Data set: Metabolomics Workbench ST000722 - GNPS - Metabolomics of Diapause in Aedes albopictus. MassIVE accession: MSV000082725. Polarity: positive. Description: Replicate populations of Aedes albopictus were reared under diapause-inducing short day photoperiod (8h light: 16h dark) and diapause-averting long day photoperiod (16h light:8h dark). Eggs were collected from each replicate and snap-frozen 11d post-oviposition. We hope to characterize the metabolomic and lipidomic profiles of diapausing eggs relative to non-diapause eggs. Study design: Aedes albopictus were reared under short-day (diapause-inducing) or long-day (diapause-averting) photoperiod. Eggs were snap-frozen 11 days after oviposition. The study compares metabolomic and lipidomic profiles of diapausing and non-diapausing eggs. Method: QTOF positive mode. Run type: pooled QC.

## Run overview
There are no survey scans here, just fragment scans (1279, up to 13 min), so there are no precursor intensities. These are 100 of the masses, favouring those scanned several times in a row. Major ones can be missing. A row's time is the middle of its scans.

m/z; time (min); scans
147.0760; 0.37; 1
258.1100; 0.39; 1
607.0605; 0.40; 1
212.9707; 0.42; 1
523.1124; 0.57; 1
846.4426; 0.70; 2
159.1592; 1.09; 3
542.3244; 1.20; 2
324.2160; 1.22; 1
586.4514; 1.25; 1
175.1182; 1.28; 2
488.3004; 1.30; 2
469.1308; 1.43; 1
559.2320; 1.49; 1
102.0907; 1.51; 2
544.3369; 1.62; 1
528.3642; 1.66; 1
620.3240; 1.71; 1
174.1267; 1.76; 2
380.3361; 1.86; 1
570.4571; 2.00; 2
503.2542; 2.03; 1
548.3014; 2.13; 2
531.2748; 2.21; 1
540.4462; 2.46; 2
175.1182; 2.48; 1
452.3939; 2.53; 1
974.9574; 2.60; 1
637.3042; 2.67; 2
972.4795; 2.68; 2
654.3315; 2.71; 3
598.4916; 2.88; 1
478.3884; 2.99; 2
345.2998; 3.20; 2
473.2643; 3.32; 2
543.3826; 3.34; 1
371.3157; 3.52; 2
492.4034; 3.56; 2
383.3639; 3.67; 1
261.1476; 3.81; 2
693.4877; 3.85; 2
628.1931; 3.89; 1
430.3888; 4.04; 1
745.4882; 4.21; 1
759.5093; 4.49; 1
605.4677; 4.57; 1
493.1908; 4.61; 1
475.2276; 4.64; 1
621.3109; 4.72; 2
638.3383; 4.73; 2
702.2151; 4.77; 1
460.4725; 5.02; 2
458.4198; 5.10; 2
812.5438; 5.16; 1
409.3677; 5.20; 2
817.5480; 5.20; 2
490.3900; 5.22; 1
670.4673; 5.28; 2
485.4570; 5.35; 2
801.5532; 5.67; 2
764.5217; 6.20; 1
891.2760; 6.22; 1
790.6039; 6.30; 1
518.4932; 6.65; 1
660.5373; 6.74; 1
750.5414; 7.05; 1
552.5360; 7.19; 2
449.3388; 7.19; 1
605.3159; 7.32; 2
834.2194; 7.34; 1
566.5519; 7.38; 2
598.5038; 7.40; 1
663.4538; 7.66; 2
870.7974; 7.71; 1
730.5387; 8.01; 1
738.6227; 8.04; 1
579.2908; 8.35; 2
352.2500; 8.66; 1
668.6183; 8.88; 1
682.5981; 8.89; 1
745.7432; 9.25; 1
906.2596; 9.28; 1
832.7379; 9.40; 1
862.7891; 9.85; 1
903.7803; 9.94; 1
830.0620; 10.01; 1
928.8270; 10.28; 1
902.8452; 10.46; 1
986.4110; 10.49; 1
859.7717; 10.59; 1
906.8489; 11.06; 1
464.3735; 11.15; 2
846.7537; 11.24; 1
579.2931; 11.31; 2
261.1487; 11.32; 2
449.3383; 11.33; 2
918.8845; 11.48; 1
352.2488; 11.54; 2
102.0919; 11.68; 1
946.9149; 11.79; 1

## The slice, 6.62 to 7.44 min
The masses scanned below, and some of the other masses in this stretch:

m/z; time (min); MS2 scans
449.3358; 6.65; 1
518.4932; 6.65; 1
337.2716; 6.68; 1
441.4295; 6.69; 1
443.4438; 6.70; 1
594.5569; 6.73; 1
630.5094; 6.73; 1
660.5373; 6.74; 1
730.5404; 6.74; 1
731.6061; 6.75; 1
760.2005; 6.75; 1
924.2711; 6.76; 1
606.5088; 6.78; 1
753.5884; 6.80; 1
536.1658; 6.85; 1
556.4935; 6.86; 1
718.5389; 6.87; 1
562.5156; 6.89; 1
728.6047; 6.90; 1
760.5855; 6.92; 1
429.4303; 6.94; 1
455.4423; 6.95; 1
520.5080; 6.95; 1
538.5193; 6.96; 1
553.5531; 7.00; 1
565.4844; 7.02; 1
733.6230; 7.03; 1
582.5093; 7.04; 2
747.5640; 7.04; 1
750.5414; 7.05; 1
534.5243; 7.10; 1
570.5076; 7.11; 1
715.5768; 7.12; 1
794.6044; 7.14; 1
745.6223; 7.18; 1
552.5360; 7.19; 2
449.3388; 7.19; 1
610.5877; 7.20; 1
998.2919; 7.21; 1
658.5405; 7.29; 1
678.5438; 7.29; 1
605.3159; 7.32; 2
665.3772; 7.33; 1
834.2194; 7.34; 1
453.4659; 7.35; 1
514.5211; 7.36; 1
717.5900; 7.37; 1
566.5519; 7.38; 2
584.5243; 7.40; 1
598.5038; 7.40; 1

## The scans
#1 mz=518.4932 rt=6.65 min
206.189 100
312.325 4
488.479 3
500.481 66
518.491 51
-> The ion is C34H64NO2+.
Annotated peaks:
m/z 206.189 C14H24N+
m/z 312.325 C20H42NO+
m/z 500.481 C34H62NO+ (H2O lost)
m/z 518.491 C34H64NO2+ (precursor)

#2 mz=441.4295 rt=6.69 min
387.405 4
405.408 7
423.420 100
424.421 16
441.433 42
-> Ion C28H57O3+, likely [M+H]+ of C28H56O3; structure open.
Annotated peaks:
m/z 405.408 C28H53O+ (2 H2O lost)
m/z 423.420 C28H55O2+ (H2O lost)
m/z 441.433 C28H57O3+ (precursor)

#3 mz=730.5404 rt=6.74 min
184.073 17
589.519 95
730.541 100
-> Ion formula probably C40H77NO8P+.
Annotated peaks:
m/z 184.073 C5H15NO4P+
m/z 589.519 C38H69O4+
m/z 730.541 C40H77NO8P+ (precursor)

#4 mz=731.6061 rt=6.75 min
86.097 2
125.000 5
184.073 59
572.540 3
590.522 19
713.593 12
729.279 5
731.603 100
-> SM 36:1;O2, C41H83N2O6P, [M+H]+; sphingomyelin by its class-specific fragments.
Annotated peaks:
m/z 125.000 C2H6O4P+
m/z 184.073 C5H15NO4P+
m/z 572.540 C38H70NO2+
m/z 713.593 C41H82N2O5P+ (H2O lost)
m/z 731.603 C41H84N2O6P+ (precursor)

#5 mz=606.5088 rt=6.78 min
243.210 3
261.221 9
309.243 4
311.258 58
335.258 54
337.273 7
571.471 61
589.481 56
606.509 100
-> DG 16:1_18:3, C37H64O5, [M+NH4]+; diacylglycerol by its class-specific fragments.
Annotated peaks:
m/z 243.210 C18H27+
m/z 261.221 C18H29O+
m/z 309.243 C19H33O3+
m/z 311.258 C19H35O3+
m/z 335.258 C21H35O3+
m/z 337.273 C21H37O3+
m/z 571.471 C37H63O4+ (H2O + NH3 lost)
m/z 589.481 C37H65O5+ (NH3 lost)
m/z 606.509 C37H68NO5+ (precursor)

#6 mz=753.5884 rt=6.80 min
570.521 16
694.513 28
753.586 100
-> Appears at about the same time as scan 4, and together they fit one molecule, C41H83N2O6P, as [M+H]+ there and [M+Na]+ here. The ion is then C41H83N2NaO6P+.
Annotated peaks:
m/z 694.513 C38H74NNaO6P+ (C3H9N lost)
m/z 753.586 C41H83N2NaO6P+ (precursor)

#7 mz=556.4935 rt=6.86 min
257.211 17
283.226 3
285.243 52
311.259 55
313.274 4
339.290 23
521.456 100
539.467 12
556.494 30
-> Lipid: DG 30:1 (C33H62O5, [M+NH4]+).
Annotated peaks:
m/z 257.211 C15H29O3+
m/z 285.243 C17H33O3+
m/z 311.259 C19H35O3+
m/z 313.274 C19H37O3+
m/z 339.290 C21H39O3+
m/z 521.456 C33H61O4+ (H2O + NH3 lost)
m/z 539.467 C33H63O5+ (NH3 lost)
m/z 556.494 C33H66NO5+ (precursor)

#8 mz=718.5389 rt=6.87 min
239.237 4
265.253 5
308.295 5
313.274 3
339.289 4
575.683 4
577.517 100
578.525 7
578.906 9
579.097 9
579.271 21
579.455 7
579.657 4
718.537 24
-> Level 3: PE 34:1 | C39H76NO8P | [M+H]+.
Annotated peaks:
m/z 239.237 C16H31O+
m/z 265.253 C18H33O+
m/z 308.295 C20H38NO+
m/z 339.289 C21H39O3+
m/z 577.517 C37H69O4+
m/z 578.525 C33H73NO4P+
m/z 718.537 C39H77NO8P+ (precursor)

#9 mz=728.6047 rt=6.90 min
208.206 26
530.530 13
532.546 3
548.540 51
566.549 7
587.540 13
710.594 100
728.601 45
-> Ion C42H82NO8+, likely [M+H]+ of C42H81NO8; structure open.
Annotated peaks:
m/z 208.206 C14H26N+
m/z 530.530 C36H68NO+
m/z 548.540 C36H70NO2+
m/z 566.549 C36H72NO3+
m/z 587.540 C39H71O3+
m/z 710.594 C42H80NO7+ (H2O lost)
m/z 728.601 C42H82NO8+ (precursor)

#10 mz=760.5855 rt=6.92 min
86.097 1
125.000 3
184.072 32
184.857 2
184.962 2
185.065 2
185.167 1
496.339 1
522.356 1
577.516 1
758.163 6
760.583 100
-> Fragments are those of a phosphatidylcholine. Mass fits PC 34:1, C42H82NO8P, as [M+H]+. Only the total of carbons and double bonds is known.
Annotated peaks:
m/z 86.097 C5H12N+
m/z 125.000 C2H6O4P+
m/z 184.072 C5H15NO4P+
m/z 496.339 C24H51NO7P+
m/z 760.583 C42H83NO8P+ (precursor)

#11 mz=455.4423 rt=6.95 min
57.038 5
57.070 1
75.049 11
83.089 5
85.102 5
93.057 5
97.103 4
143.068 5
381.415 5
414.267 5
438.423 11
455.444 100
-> Fragments with one fitting formula: 85.102 C6H13+, 57.070 C4H9+.

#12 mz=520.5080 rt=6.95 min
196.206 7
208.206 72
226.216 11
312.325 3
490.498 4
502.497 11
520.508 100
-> The ion is C34H66NO2+. Class: Sphingolipids.
Annotated peaks:
m/z 196.206 C13H26N+
m/z 208.206 C14H26N+
m/z 226.216 C14H28NO+
m/z 490.498 C33H64NO+ (CH2O lost)
m/z 502.497 C34H64NO+ (H2O lost)
m/z 520.508 C34H66NO2+ (precursor)

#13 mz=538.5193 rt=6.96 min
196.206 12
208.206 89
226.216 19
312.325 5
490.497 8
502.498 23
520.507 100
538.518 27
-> A weak lead: Cer 34:1;O2, C34H67NO3, [M+H]+.
Annotated peaks:
m/z 196.206 C13H26N+
m/z 208.206 C14H26N+
m/z 226.216 C14H28NO+
m/z 312.325 C20H42NO+
m/z 490.497 C33H64NO+ (CH4O2 lost)
m/z 502.498 C34H64NO+ (2 H2O lost)
m/z 520.507 C34H66NO2+ (H2O lost)
m/z 538.518 C34H68NO3+ (precursor)

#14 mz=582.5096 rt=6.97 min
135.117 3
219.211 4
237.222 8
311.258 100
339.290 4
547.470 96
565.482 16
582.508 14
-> Fragments are those of a diacylglycerol. Mass fits DG 16:1_16:1, C35H64O5, as [M+NH4]+. Double-bond positions are not determined.
Annotated peaks:
m/z 219.211 C16H27+
m/z 237.222 C16H29O+
m/z 311.258 C19H35O3+
m/z 547.470 C35H63O4+ (H2O + NH3 lost)
m/z 565.482 C35H65O5+ (NH3 lost)
m/z 582.508 C35H68NO5+ (precursor)

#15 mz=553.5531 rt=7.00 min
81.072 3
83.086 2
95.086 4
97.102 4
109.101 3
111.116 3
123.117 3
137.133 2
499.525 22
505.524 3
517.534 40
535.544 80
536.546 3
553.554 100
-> Ion C36H73O3+, likely [M+H]+ of C36H72O3; structure open.
Annotated peaks:
m/z 95.086 C7H11+
m/z 97.102 C7H13+
m/z 109.101 C8H13+
m/z 499.525 C36H67+ (3 H2O lost)
m/z 517.534 C36H69O+ (2 H2O lost)
m/z 535.544 C36H71O2+ (H2O lost)
m/z 553.554 C36H73O3+ (precursor)

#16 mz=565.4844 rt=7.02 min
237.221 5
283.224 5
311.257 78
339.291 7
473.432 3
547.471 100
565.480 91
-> Comes out with scan 14, and together they fit one molecule, C35H64O5, as [M+NH4]+ there and [M+H]+ here. That would make the ion C35H65O5+.
Annotated peaks:
m/z 237.221 C16H29O+
m/z 311.257 C19H35O3+
m/z 339.291 C21H39O3+
m/z 547.471 C35H63O4+ (H2O lost)
m/z 565.480 C35H65O5+ (precursor)

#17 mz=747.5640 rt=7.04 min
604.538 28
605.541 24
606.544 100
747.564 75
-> Neutral losses: C2H8NO4P to 606.544. Tentative formulas, best first: C40H80N2O8P+, score 0.17.

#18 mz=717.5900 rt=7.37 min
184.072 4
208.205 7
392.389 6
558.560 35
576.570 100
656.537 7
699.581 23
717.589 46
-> Probably PE-Cer 38:1;O2, C40H81N2O6P, as [M+H]+.
Annotated peaks:
m/z 208.205 C14H26N+
m/z 392.389 C26H50NO+
m/z 558.560 C38H72NO+
m/z 576.570 C38H74NO2+
m/z 656.537 C38H75NO5P+ (C2H7NO lost)
m/z 699.581 C40H80N2O5P+ (H2O lost)
m/z 717.589 C40H82N2O6P+ (precursor)

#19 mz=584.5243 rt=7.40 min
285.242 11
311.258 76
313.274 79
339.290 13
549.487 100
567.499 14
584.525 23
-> Lipid: DG 16:0_16:1 (C35H66O5, [M+NH4]+). Double-bond positions are not determined.
Annotated peaks:
m/z 285.242 C17H33O3+
m/z 311.258 C19H35O3+
m/z 313.274 C19H37O3+
m/z 339.290 C21H39O3+
m/z 549.487 C35H65O4+ (H2O + NH3 lost)
m/z 567.499 C35H67O5+ (NH3 lost)
m/z 584.525 C35H70NO5+ (precursor)

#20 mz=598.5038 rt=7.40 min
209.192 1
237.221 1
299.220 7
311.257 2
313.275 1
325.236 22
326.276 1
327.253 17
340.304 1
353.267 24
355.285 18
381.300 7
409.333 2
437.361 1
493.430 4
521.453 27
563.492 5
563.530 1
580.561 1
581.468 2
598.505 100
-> triacylglycerol; TG 32:1; C35H64O6; [M+NH4]+. Sum composition; the individual chains are not resolved.
Annotated peaks:
m/z 237.221 C16H29O+
m/z 299.220 C17H31O4+
m/z 311.257 C19H35O3+
m/z 325.236 C19H33O4+
m/z 327.253 C19H35O4+
m/z 353.267 C21H37O4+
m/z 355.285 C21H39O4+
m/z 381.300 C23H41O4+
m/z 409.333 C25H45O4+
m/z 521.453 C33H61O4+ (C2H7NO2 lost)
m/z 598.505 C35H68NO6+ (precursor)

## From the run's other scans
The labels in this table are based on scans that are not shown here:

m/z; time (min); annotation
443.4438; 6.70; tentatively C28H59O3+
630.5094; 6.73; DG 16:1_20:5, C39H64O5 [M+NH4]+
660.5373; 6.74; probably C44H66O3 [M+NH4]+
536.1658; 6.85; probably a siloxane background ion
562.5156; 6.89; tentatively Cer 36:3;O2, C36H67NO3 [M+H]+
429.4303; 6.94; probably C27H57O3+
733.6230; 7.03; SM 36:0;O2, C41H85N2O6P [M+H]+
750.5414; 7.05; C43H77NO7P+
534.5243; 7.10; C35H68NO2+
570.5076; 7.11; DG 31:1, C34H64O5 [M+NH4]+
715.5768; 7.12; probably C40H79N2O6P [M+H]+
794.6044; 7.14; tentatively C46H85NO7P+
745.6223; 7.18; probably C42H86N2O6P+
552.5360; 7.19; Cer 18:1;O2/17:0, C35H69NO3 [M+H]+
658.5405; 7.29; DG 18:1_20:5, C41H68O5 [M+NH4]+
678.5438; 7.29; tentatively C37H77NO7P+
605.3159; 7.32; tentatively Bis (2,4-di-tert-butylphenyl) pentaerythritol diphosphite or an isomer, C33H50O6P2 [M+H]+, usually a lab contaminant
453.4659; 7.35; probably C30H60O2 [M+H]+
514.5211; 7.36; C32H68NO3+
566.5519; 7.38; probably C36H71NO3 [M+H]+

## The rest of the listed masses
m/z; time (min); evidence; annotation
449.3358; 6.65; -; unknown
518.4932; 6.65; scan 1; C34H64NO2+
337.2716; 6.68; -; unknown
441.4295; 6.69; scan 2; probably C28H56O3 [M+H]+
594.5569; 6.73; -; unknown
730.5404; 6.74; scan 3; tentatively C40H77NO8P+
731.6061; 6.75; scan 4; SM 36:1;O2, C41H83N2O6P [M+H]+
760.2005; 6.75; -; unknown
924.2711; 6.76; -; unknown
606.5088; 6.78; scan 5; DG 16:1_18:3, C37H64O5 [M+NH4]+
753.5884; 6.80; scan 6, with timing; probably [M+Na]+ of the molecule that gives 731.6061 (SM 36:1;O2)
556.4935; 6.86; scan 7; DG 30:1, C33H62O5 [M+NH4]+
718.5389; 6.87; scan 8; PE 34:1, C39H76NO8P [M+H]+
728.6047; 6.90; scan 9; probably C42H81NO8 [M+H]+
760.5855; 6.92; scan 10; PC 34:1, C42H82NO8P [M+H]+
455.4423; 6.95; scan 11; unknown
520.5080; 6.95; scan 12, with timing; probably [M+H-H2O]+ of the molecule that gives 538.5193 (tentatively Cer 34:1;O2)
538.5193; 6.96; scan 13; tentatively Cer 34:1;O2, C34H67NO3 [M+H]+
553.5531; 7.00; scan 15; probably C36H72O3 [M+H]+
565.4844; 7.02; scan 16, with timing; probably [M+H]+ of the molecule that gives 582.5093 (DG 16:1_16:1)
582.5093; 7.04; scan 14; DG 16:1_16:1, C35H64O5 [M+NH4]+
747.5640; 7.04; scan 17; unknown
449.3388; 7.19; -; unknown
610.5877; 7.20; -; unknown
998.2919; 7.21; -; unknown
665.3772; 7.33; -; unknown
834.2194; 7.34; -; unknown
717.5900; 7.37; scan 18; likely PE-Cer 38:1;O2, C40H81N2O6P [M+H]+
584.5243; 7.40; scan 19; DG 16:0_16:1, C35H66O5 [M+NH4]+
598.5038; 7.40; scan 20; TG 32:1, C35H64O6 [M+NH4]+

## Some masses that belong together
- At 6.75 min, 2 masses probably come from one molecule, SM 36:1;O2 (C41H83N2O6P): 731.6061 [M+H]+ and 753.5884 [M+Na]+.
- At 6.96 min, 2 masses probably come from one molecule, tentatively Cer 34:1;O2 (C34H67NO3): 538.5193 [M+H]+ and 520.5080 [M+H-H2O]+.
- At 7.04 min, 2 masses probably come from one molecule, DG 16:1_16:1 (C35H64O5): 582.5093 [M+NH4]+ and 565.4844 [M+H]+.